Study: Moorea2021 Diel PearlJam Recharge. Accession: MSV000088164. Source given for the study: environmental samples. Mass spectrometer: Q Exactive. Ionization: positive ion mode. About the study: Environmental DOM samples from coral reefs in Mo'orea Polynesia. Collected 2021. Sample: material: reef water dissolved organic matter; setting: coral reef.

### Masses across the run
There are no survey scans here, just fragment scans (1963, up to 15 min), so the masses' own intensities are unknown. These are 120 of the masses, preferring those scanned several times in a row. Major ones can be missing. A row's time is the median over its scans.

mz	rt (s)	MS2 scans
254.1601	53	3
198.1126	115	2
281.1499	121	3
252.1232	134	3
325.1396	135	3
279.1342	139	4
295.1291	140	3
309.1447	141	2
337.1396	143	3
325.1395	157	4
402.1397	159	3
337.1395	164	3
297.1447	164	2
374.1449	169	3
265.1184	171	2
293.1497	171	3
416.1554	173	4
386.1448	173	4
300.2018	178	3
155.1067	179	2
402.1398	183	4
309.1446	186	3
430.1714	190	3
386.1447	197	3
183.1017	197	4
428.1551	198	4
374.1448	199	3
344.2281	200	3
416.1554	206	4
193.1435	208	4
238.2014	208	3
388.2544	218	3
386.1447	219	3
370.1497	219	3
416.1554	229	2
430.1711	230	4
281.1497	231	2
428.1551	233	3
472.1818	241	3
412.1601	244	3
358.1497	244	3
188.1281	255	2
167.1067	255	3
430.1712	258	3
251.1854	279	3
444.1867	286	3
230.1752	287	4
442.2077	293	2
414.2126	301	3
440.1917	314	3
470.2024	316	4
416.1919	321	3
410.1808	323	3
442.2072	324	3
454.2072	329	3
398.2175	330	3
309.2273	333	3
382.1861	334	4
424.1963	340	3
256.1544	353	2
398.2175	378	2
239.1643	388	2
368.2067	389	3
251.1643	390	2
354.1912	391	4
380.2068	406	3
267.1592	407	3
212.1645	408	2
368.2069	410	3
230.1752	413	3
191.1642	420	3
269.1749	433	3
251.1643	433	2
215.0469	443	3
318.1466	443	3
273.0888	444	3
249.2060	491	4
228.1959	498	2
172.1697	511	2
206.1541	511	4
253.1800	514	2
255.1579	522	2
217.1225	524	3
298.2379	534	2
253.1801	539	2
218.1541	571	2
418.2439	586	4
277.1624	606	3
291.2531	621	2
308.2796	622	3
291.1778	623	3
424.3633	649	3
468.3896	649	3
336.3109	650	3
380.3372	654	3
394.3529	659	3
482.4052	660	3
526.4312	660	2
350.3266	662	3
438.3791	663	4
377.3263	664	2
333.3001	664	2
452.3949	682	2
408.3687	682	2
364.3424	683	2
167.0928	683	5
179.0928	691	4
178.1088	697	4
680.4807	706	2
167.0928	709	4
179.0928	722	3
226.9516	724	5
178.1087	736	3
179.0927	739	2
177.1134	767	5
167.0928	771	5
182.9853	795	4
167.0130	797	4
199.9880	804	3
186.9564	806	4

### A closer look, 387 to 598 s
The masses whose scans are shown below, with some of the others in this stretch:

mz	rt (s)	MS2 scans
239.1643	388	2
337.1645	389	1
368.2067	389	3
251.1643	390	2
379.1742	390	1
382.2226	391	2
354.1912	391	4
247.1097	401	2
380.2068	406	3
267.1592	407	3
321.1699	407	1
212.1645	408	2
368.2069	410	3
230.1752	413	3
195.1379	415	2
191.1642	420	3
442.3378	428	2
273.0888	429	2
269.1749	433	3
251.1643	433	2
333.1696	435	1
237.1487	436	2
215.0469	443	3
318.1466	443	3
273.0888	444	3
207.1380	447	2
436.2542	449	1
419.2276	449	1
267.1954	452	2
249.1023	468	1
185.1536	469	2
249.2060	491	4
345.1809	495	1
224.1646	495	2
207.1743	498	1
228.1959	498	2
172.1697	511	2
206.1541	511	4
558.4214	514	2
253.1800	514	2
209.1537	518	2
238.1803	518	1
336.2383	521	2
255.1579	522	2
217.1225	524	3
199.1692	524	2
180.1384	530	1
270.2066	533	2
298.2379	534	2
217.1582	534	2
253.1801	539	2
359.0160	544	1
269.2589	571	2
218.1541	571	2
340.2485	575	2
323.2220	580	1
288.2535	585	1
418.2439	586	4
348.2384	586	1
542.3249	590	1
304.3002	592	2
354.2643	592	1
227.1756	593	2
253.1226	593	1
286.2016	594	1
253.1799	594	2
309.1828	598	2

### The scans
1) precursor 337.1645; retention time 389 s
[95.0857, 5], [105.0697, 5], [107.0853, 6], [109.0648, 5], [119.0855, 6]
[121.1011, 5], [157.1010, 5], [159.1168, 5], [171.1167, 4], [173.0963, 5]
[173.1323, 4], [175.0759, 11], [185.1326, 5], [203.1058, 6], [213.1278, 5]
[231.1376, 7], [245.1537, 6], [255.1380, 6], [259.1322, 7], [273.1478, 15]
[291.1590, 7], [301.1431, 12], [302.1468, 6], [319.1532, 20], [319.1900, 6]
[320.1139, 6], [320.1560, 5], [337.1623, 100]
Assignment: Precursor loses H2O to 319.1532, 2 H2O to 301.1431, CH2O2 to 291.1590, CH2O2 + H2O to 273.1478. Small ions: 173.1323 C13H17+, 171.1167 C13H15+, 159.1168 C12H15+, 157.1010 C12H13+, 121.1011 C9H13+, 119.0855 C9H11+, 109.0648 C7H9O+, 107.0853 C8H11+, 105.0697 C8H9+, 95.0857 C7H11+.

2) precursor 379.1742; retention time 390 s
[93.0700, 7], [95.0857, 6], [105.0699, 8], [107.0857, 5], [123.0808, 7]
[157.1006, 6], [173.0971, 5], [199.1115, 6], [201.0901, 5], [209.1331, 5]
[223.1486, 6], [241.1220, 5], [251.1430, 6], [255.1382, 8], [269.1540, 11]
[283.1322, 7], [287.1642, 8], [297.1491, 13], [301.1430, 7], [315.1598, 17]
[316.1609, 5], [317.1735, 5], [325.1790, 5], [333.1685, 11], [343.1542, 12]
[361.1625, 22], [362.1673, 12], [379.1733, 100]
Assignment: Ion C20H27O7+, likely [M+H]+ of C20H26O7; structure open. This scan alone may not settle the call. Confidence 0.78.
Chance of each structure for C20H26O7 [M+H]+: 0.11 Chaparrinone, CC1=CC(=O)C(O)C2(C)C1CC1OC(=O)CC3C(C)C(O)C4(O)OCC13C42; 0.89 something else
Fragment ions: 93.0700: C7H9+; 95.0857: C7H11+; 105.0699: C8H9+; 107.0857: C8H11+; 123.0808: C8H11O+; 157.1006: C12H13+; 173.0971: C12H13O+; 199.1115: C14H15O+; 209.1331: C16H17+; 223.1486: C17H19+; 241.1220: C16H17O2+; 251.1430: C18H19O+; 255.1382: C17H19O2+; 269.1540: C18H21O2+; 283.1322: C18H19O3+; 287.1642: C18H23O3+ (loss of C2H4O4); 297.1491: C19H21O3+; 301.1430: C18H21O4+ (loss of C2H6O3); 315.1598: C19H23O4+ (loss of CH2O2 + H2O); 343.1542: C20H23O5+ (loss of 2 H2O); 379.1733: C20H27O7+ precursor

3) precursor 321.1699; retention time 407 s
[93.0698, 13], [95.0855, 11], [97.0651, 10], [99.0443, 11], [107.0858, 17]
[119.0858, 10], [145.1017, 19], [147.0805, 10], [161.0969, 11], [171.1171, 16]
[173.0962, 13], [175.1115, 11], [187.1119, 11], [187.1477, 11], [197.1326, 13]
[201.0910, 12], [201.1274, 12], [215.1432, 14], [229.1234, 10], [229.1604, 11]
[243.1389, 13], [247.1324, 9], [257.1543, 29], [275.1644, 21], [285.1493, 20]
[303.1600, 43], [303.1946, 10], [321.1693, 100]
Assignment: Ion formula C18H25O5+; adduct and structure open. Confidence 1.00.
Fragment ions: 93.0698: C7H9+; 95.0855: C7H11+; 97.0651: C6H9O+; 99.0443: C5H7O2+; 107.0858: C8H11+; 119.0858: C9H11+; 145.1017: C11H13+; 147.0805: C10H11O+; 161.0969: C11H13O+; 171.1171: C13H15+; 173.0962: C12H13O+; 175.1115: C12H15O+; 187.1119: C13H15O+; 187.1477: C14H19+; 197.1326: C15H17+; 201.0910: C13H13O2+; 201.1274: C14H17O+; 215.1432: C15H19O+; 229.1234: C15H17O2+ (loss of C3H8O3); 243.1389: C16H19O2+ (loss of C2H6O3); 247.1324: C15H19O3+ (loss of C3H6O2); 257.1543: C17H21O2+ (loss of CH2O2 + H2O); 275.1644: C17H23O3+ (loss of CH2O2); 285.1493: C18H21O3+ (loss of 2 H2O); 303.1600: C18H23O4+ (loss of H2O); 321.1693: C18H25O5+ precursor

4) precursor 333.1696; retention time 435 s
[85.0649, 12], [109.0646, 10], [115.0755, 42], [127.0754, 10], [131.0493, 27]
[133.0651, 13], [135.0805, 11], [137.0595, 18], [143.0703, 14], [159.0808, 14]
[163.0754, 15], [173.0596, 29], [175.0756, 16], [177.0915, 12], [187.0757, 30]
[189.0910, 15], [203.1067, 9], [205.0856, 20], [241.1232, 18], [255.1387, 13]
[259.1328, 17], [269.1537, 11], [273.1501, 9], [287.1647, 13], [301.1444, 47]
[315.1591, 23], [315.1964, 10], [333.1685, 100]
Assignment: Ion formula C19H25O5+; adduct and structure open. Confidence 1.00.
Fragment ions: 85.0649: C5H9O+; 109.0646: C7H9O+; 115.0755: C6H11O2+; 127.0754: C7H11O2+; 131.0493: C9H7O+; 133.0651: C9H9O+; 135.0805: C9H11O+; 137.0595: C8H9O2+; 143.0703: C7H11O3+; 159.0808: C11H11O+; 163.0754: C10H11O2+; 173.0596: C11H9O2+; 175.0756: C11H11O2+; 177.0915: C11H13O2+; 187.0757: C12H11O2+; 189.0910: C12H13O2+; 203.1067: C13H15O2+; 205.0856: C12H13O3+; 241.1232: C16H17O2+ (loss of C3H8O3); 255.1387: C17H19O2+ (loss of C2H6O3); 259.1328: C16H19O3+ (loss of C3H6O2); 269.1537: C18H21O2+ (loss of CH2O2 + H2O); 287.1647: C18H23O3+ (loss of CH2O2); 301.1444: C18H21O4+ (loss of CH4O); 315.1591: C19H23O4+ (loss of H2O); 333.1685: C19H25O5+ precursor

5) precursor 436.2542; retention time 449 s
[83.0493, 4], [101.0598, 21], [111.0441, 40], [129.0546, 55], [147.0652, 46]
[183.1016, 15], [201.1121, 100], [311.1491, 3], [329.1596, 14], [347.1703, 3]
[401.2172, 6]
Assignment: [M+NH4]+ of C20H34O9, probably (AA-BD)2 linear, O=C(O)CCCCC(=O)OCCCCOC(=O)CCCCC(=O)OCCCCO. Confidence 0.82. Likely class: Hydroxy acids and derivatives.
Chance of each structure for C20H34O9 [M+NH4]+: 0.82 (AA-BD)2 linear, O=C(O)CCCCC(=O)OCCCCOC(=O)CCCCC(=O)OCCCCO; 0.18 something else
Fragment ions: 101.0598: C5H9O2+ (*CCCCC(=O)O); 111.0441: C6H7O2+; 129.0546: C6H9O3+; 147.0652: C6H11O4+ (*OC(=O)CCCCC(=O)O); 183.1016: C10H15O3+; 201.1121: C10H17O4+; 401.2172: C20H33O8+ (loss of H2O + NH3)

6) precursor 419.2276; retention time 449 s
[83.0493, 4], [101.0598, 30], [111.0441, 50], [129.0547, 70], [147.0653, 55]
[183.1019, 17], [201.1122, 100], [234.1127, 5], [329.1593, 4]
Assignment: Appears at about the same time as scan 5, and together they fit one molecule, C20H34O9, as [M+NH4]+ there and [M+H]+ here. [M+H]+ of C20H34O9; best candidate, uncertain: (AA-BD)2 linear, O=C(O)CCCCC(=O)OCCCCOC(=O)CCCCC(=O)OCCCCO. Confidence 0.61. Likely class: Hydroxy acids and derivatives.
Chance of each structure for C20H34O9 [M+H]+: 0.61 (AA-BD)2 linear, O=C(O)CCCCC(=O)OCCCCOC(=O)CCCCC(=O)OCCCCO; 0.39 something else
Fragment ions: 83.0493: C5H7O+; 101.0598: C5H9O2+; 111.0441: C6H7O2+; 129.0547: C6H9O3+; 147.0653: C6H11O4+; 183.1019: C10H15O3+; 201.1122: C10H17O4+; 329.1593: C16H25O7+ (loss of C4H10O2)

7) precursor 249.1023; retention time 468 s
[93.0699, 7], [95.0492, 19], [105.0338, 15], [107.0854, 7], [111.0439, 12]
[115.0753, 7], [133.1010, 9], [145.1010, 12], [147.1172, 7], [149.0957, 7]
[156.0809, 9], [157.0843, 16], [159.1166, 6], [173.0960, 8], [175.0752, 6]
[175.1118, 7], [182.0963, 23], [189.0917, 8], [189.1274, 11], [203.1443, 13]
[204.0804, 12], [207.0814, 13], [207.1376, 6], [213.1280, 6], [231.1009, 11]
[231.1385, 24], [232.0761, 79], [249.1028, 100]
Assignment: Ion C16H13N2O+, likely [M+H]+ of C16H12N2O; structure open. Confidence 0.95.
Chance of each structure for C16H12N2O [M+H]+: 0.27 2-cyano-3,3-diphenylprop-2-enamide, N#CC(C(N)=O)=C(c1ccccc1)c1ccccc1; 0.73 something else
Fragment ions: 95.0492: C6H7O+; 105.0338: C7H5O+; 156.0809: C11H10N+ (loss of C5H3NO); 182.0963: C13H12N+ (loss of C3HNO); 204.0804: C15H10N+ (loss of CH3NO); 207.0814: C15H11O+ (loss of CH2N2); 232.0761: C16H10NO+ (loss of NH3); 249.1028: C16H13N2O+ precursor

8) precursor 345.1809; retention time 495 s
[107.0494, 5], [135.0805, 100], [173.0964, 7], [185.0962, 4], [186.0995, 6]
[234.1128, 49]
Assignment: Ion formula C19H25N2O4+; adduct and structure open. Confidence 0.97.
Fragment ions: 107.0494: C7H7O+; 135.0805: C9H11O+; 173.0964: C12H13O+; 234.1128: C13H16NO3+

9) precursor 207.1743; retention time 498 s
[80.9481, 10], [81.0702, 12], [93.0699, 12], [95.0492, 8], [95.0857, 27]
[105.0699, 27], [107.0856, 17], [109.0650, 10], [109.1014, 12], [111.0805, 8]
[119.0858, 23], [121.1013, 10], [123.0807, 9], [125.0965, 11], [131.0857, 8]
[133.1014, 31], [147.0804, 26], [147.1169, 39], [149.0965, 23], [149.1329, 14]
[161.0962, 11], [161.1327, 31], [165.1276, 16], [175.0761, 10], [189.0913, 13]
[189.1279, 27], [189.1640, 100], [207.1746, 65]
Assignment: Ion formula C14H23O+; adduct and structure open. Confidence 1.00.
Fragment ions: 81.0702: C6H9+; 93.0699: C7H9+; 95.0492: C6H7O+; 95.0857: C7H11+; 105.0699: C8H9+; 107.0856: C8H11+; 109.0650: C7H9O+ (loss of C7H14); 109.1014: C8H13+ (loss of C6H10O); 111.0805: C7H11O+ (loss of C7H12); 119.0858: C9H11+ (loss of C5H12O); 121.1013: C9H13+ (loss of C5H10O); 123.0807: C8H11O+ (loss of C6H12); 125.0965: C8H13O+ (loss of C6H10); 133.1014: C10H13+ (loss of C4H10O); 147.1169: C11H15+ (loss of C3H8O); 149.0965: C10H13O+ (loss of C4H10); 149.1329: C11H17+ (loss of C3H6O); 161.1327: C12H17+ (loss of C2H6O); 165.1276: C11H17O+ (loss of C3H6); 189.1640: C14H21+ (loss of H2O); 207.1746: C14H23O+ precursor

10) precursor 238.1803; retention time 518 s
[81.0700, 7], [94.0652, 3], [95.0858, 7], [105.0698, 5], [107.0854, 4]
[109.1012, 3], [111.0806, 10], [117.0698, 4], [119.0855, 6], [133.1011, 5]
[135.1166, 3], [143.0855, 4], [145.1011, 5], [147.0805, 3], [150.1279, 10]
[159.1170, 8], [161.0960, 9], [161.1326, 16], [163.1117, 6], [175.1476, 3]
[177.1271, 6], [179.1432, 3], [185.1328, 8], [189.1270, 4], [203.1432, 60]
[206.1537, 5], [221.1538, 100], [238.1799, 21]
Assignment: Ion formula C14H24NO2+; adduct and structure open. Confidence 0.98.
Fragment ions: 81.0700: C6H9+; 95.0858: C7H11+; 105.0698: C8H9+; 107.0854: C8H11+; 111.0806: C7H11O+; 117.0698: C9H9+; 119.0855: C9H11+; 133.1011: C10H13+; 143.0855: C11H11+; 145.1011: C11H13+; 150.1279: C10H16N+ (loss of C4H8O2); 159.1170: C12H15+; 161.0960: C11H13O+; 161.1326: C12H17+ (loss of C2H7NO2); 163.1117: C11H15O+ (loss of C3H9NO); 177.1271: C12H17O+ (loss of C2H7NO); 185.1328: C14H17+ (loss of 2 H2O + NH3); 203.1432: C14H19O+ (loss of H2O + NH3); 206.1537: C13H20NO+ (loss of CH4O); 221.1538: C14H21O2+ (loss of NH3); 238.1799: C14H24NO2+ precursor

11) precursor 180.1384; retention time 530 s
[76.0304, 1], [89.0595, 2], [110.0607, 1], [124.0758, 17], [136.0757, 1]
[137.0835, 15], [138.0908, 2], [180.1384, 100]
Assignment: Ion formula C11H18NO+; adduct and structure open. Confidence 1.00.
Fragment ions: 110.0607: C6H8NO+ (loss of C5H10); 124.0758: C7H10NO+ (loss of C4H8); 136.0757: C8H10NO+ (loss of C3H8); 137.0835: C8H11NO+•; 138.0908: C8H12NO+ (loss of C3H6); 180.1384: C11H18NO+ precursor

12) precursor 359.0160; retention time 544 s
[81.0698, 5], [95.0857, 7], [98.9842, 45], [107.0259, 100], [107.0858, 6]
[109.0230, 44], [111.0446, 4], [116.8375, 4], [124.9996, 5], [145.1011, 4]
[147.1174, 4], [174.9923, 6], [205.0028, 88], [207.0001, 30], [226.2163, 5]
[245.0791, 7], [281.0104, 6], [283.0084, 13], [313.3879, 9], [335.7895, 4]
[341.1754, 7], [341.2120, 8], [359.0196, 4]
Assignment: Small ions: 107.0858 C8H11+, 95.0857 C7H11+.

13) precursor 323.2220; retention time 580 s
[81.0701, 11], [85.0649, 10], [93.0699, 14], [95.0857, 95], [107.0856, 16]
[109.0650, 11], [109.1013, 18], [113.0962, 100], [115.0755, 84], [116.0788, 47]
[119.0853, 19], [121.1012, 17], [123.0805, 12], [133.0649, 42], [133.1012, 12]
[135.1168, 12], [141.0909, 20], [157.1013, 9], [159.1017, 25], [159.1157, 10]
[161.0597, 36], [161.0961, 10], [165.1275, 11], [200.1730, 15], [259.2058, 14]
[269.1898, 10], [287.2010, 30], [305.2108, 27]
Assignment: Ion formula C19H31O4+; adduct and structure open. Confidence 0.99.
Fragment ions: 81.0701: C6H9+; 85.0649: C5H9O+; 93.0699: C7H9+; 95.0857: C7H11+; 107.0856: C8H11+; 109.0650: C7H9O+; 109.1013: C8H13+; 113.0962: C7H13O+; 115.0755: C6H11O2+; 119.0853: C9H11+; 121.1012: C9H13+; 123.0805: C8H11O+; 133.0649: C9H9O+; 133.1012: C10H13+; 135.1168: C10H15+; 141.0909: C8H13O2+; 157.1013: C12H13+; 159.1017: C8H15O3+; 161.0597: C10H9O2+; 161.0961: C11H13O+; 165.1275: C11H17O+; 259.2058: C18H27O+ (loss of CH2O2 + H2O); 269.1898: C19H25O+ (loss of 3 H2O); 287.2010: C19H27O2+ (loss of 2 H2O); 305.2108: C19H29O3+ (loss of H2O)

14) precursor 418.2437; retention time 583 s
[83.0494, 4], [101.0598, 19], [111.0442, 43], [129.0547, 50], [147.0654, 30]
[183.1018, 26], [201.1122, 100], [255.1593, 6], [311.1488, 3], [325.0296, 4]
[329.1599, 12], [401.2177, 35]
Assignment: Ion formula C20H36NO8+; adduct and structure open. Confidence 1.00.
Fragment ions: 83.0494: C5H7O+; 101.0598: C5H9O2+; 111.0442: C6H7O2+; 129.0547: C6H9O3+; 147.0654: C6H11O4+; 183.1018: C10H15O3+; 201.1122: C10H17O4+; 255.1593: C14H23O4+; 329.1599: C16H25O7+ (loss of C4H11NO); 401.2177: C20H33O8+ (loss of NH3)

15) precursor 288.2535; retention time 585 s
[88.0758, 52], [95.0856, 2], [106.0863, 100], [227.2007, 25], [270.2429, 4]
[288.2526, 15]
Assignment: [M+H]+ of C16H33NO3: Lauryl diethanolamide, CCCCCCCCCCCC(=O)N(CCO)CCO, or an isomer much like it. Confidence 0.99. Likely class: Fatty Acyls.
Fragment ions: 88.0758: C4H10NO+; 106.0863: C4H12NO2+; 227.2007: C14H27O2+ (loss of C2H7NO); 288.2526: C16H34NO3+ precursor

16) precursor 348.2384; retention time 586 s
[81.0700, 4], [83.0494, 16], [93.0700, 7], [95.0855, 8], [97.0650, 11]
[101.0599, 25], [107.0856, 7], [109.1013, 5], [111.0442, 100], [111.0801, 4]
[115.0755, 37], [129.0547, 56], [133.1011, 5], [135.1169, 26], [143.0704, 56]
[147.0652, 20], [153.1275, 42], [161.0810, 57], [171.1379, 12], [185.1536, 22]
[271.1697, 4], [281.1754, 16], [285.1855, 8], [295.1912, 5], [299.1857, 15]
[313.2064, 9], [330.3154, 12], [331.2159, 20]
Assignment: Ion C17H34NO6+, likely [M+NH4]+ of C17H30O6; structure open. Confidence 1.00. Likely class: Fatty Acyls.
Fragment ions: 81.0700: C6H9+; 83.0494: C5H7O+; 93.0700: C7H9+; 95.0855: C7H11+; 97.0650: C6H9O+; 101.0599: C5H9O2+; 107.0856: C8H11+; 109.1013: C8H13+; 111.0442: C6H7O2+; 115.0755: C6H11O2+; 129.0547: C6H9O3+; 133.1011: C10H13+; 135.1169: C10H15+; 143.0704: C7H11O3+; 147.0652: C6H11O4+; 153.1275: C10H17O+; 161.0810: C7H13O4+; 171.1379: C10H19O2+; 185.1536: C11H21O2+; 281.1754: C16H25O4+; 295.1912: C17H27O4+ (loss of 2 H2O + NH3); 299.1857: C16H27O5+

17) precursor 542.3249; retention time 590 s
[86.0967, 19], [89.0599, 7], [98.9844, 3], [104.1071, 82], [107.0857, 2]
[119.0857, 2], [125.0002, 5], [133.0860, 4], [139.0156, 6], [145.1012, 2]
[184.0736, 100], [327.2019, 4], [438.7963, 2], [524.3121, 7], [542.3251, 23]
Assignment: lysophosphatidylcholine; LPC 20:5; C28H48NO7P; [M+H]+. Double-bond position and branching are not determined.
Fragment ions: 86.0967: C5H12N+; 104.1071: C5H14NO+; 125.0002: C2H6O4P+; 139.0156: C3H8O4P+; 184.0736: C5H15NO4P+; 542.3251: C28H49NO7P+ precursor

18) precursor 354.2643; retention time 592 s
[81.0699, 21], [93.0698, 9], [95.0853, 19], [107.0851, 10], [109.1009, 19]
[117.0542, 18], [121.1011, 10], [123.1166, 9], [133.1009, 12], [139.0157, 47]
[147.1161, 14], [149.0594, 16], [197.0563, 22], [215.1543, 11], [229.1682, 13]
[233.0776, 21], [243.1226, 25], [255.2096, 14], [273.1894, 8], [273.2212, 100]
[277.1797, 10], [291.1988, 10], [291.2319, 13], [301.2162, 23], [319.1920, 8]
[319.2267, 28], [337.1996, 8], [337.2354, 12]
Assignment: Ion C20H36NO4+, likely [M+NH4]+ of C20H32O4; structure open. Confidence 0.93.
Fragment ions: 81.0699: C6H9+; 93.0698: C7H9+; 95.0853: C7H11+; 107.0851: C8H11+; 109.1009: C8H13+; 117.0542: C5H9O3+; 121.1011: C9H13+; 123.1166: C9H15+; 133.1009: C10H13+; 147.1161: C11H15+; 149.0594: C9H9O2+; 273.2212: C19H29O+; 277.1797: C17H25O3+; 291.2319: C19H31O2+ (loss of CH5NO2); 301.2162: C20H29O2+ (loss of 2 H2O + NH3); 319.2267: C20H31O3+ (loss of H2O + NH3)

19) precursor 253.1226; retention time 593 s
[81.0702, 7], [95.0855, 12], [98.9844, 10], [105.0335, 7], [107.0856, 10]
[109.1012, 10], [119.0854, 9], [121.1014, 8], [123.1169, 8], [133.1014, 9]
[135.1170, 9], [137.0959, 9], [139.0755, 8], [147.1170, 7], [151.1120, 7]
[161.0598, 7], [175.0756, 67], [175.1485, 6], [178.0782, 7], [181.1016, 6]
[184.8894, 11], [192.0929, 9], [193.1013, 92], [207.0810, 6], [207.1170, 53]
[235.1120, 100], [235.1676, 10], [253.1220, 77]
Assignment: Ion formula C17H17O2+; adduct and structure open. Confidence 1.00.
Fragment ions: 81.0702: C6H9+; 95.0855: C7H11+; 105.0335: C7H5O+; 107.0856: C8H11+; 119.0854: C9H11+; 121.1014: C9H13+; 133.1014: C10H13+; 137.0959: C9H13O+; 139.0755: C8H11O2+; 161.0598: C10H9O2+ (loss of C7H8); 175.0756: C11H11O2+ (loss of C6H6); 181.1016: C14H13+ (loss of C3H4O2); 193.1013: C15H13+ (loss of C2H4O2); 207.0810: C15H11O+ (loss of C2H6O); 207.1170: C16H15+ (loss of CH2O2); 235.1120: C17H15O+ (loss of H2O); 253.1220: C17H17O2+ precursor

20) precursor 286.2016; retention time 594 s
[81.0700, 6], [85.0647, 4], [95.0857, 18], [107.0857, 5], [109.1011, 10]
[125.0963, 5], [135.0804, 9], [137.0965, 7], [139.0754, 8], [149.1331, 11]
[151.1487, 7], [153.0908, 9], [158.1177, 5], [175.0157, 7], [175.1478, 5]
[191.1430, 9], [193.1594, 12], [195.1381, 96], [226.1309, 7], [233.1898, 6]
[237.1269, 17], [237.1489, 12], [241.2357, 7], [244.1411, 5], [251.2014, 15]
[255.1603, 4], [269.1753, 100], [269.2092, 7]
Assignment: Ion formula C15H28NO4+; adduct and structure open. Confidence 1.00.
Fragment ions: 81.0700: C6H9+; 85.0647: C5H9O+; 95.0857: C7H11+; 107.0857: C8H11+; 109.1011: C8H13+; 125.0963: C8H13O+; 135.0804: C9H11O+; 137.0965: C9H13O+; 139.0754: C8H11O2+; 149.1331: C11H17+; 151.1487: C11H19+; 153.0908: C9H13O2+; 158.1177: C8H16NO2+; 175.1478: C13H19+; 191.1430: C13H19O+; 193.1594: C13H21O+ (loss of C2H7NO3); 195.1381: C12H19O2+ (loss of C3H9NO2); 237.1489: C14H21O3+; 255.1603: C14H23O4+ (loss of CH5N); 269.1753: C15H25O4+ (loss of NH3)

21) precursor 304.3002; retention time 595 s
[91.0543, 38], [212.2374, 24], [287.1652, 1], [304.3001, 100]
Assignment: [M]+ of C21H38N: Benzododecinium, CCCCCCCCCCCC[N+](C)(C)Cc1ccccc1, or an isomer much like it. Confidence 0.97. Likely class: Benzene and substituted derivatives.
Fragment ions: 91.0543: C7H7+; 212.2374: C14H30N+ (loss of C7H8); 304.3001: C21H38N+ precursor

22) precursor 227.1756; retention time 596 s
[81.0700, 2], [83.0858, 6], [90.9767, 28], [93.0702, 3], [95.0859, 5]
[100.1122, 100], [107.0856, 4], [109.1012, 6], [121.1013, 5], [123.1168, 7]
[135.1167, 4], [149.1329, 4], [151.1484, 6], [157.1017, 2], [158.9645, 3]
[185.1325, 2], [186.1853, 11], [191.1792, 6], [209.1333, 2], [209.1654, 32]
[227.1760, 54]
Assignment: Ion formula C12H23N2O2+; adduct and structure open. Confidence 1.00.
Fragment ions: 83.0858: C6H11+; 95.0859: C7H11+; 100.1122: C6H14N+; 109.1012: C8H13+; 121.1013: C9H13+; 123.1168: C9H15+; 135.1167: C10H15+ (loss of C2H8N2O2); 151.1484: C11H19+ (loss of CH4N2O2); 209.1654: C12H21N2O+ (loss of H2O); 227.1760: C12H23N2O2+ precursor

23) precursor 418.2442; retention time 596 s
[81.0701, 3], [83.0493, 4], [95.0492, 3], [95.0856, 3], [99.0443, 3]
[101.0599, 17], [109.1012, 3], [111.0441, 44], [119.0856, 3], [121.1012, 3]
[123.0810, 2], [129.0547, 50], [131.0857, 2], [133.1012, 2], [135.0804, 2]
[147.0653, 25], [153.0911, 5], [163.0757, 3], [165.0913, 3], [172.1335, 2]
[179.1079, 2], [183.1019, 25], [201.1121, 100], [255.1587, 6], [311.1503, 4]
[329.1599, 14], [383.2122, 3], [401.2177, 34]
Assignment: Ion formula C20H36NO8+; adduct and structure open. Confidence 1.00.
Fragment ions: 83.0493: C5H7O+; 101.0599: C5H9O2+; 111.0441: C6H7O2+; 129.0547: C6H9O3+; 147.0653: C6H11O4+; 153.0911: C9H13O2+; 183.1019: C10H15O3+; 201.1121: C10H17O4+; 255.1587: C14H23O4+; 329.1599: C16H25O7+ (loss of C4H11NO); 401.2177: C20H33O8+ (loss of NH3)

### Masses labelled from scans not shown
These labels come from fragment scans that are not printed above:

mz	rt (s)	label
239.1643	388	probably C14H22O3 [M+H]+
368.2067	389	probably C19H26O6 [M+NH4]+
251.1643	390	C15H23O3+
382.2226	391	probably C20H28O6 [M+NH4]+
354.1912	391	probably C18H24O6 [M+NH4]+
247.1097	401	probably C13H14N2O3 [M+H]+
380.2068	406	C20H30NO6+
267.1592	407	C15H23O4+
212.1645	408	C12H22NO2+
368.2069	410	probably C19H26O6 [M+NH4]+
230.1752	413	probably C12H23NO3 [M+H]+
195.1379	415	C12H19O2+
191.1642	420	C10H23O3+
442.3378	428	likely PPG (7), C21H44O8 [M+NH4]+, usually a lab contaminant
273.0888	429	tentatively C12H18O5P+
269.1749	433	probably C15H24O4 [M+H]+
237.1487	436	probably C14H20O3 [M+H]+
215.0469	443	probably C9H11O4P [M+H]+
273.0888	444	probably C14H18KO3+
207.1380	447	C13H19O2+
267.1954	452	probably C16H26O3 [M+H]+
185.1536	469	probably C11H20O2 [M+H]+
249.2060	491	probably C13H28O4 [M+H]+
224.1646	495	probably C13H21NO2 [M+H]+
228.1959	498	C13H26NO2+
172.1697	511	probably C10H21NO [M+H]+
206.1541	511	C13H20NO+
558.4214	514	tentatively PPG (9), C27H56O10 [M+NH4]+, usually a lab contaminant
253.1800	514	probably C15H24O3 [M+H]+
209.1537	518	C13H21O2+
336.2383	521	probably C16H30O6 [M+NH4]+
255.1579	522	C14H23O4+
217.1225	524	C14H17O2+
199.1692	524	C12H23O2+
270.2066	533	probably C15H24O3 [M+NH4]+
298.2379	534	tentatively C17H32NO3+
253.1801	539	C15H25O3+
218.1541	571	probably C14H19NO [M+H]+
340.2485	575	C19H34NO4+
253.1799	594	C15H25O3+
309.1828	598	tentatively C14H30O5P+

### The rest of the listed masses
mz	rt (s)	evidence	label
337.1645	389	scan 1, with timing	probably [M+H]+ of the molecule that gives 354.1912 (C18H24O6)
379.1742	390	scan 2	probably C20H26O7 [M+H]+
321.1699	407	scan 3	C18H25O5+
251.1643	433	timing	probably [M+H-H2O]+ of the molecule that gives 269.1749 (C15H24O4)
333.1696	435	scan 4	C19H25O5+
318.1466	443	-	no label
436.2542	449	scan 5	likely (AA-BD)2 linear, C20H34O9 [M+NH4]+, usually a lab contaminant
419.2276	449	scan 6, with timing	probably [M+H]+ of the molecule that gives 436.2542 (likely (AA-BD)2 linear), usually a lab contaminant
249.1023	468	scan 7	probably C16H12N2O [M+H]+
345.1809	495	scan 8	C19H25N2O4+
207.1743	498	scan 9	C14H23O+
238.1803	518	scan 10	C14H24NO2+
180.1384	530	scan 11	C11H18NO+
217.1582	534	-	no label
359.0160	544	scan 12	no label
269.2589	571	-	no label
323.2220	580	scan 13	C19H31O4+
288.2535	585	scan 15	Lauryl diethanolamide or an isomer, C16H33NO3 [M+H]+, usually a lab contaminant
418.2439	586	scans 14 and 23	C20H36NO8+
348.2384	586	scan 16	probably C17H30O6 [M+NH4]+
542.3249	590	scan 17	LPC 20:5, C28H48NO7P [M+H]+
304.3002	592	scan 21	Benzododecinium or an isomer, C21H38N [M]+, usually a lab contaminant
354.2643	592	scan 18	probably C20H32O4 [M+NH4]+
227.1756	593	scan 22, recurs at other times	C12H23N2O2+ (perhaps background, or a peak's tail)
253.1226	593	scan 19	C17H17O2+
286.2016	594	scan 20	C15H28NO4+

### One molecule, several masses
- At 391 s, 2 masses probably come from one molecule, C18H24O6: 354.1912 [M+NH4]+ and 337.1645 [M+H]+.
- At 433 s, 2 masses probably come from one molecule, C15H24O4: 269.1749 [M+H]+ and 251.1643 [M+H-H2O]+.
- At 449 s, 2 masses probably come from one molecule, likely (AA-BD)2 linear (C20H34O9), usually a lab contaminant: 436.2542 [M+NH4]+ and 419.2276 [M+H]+.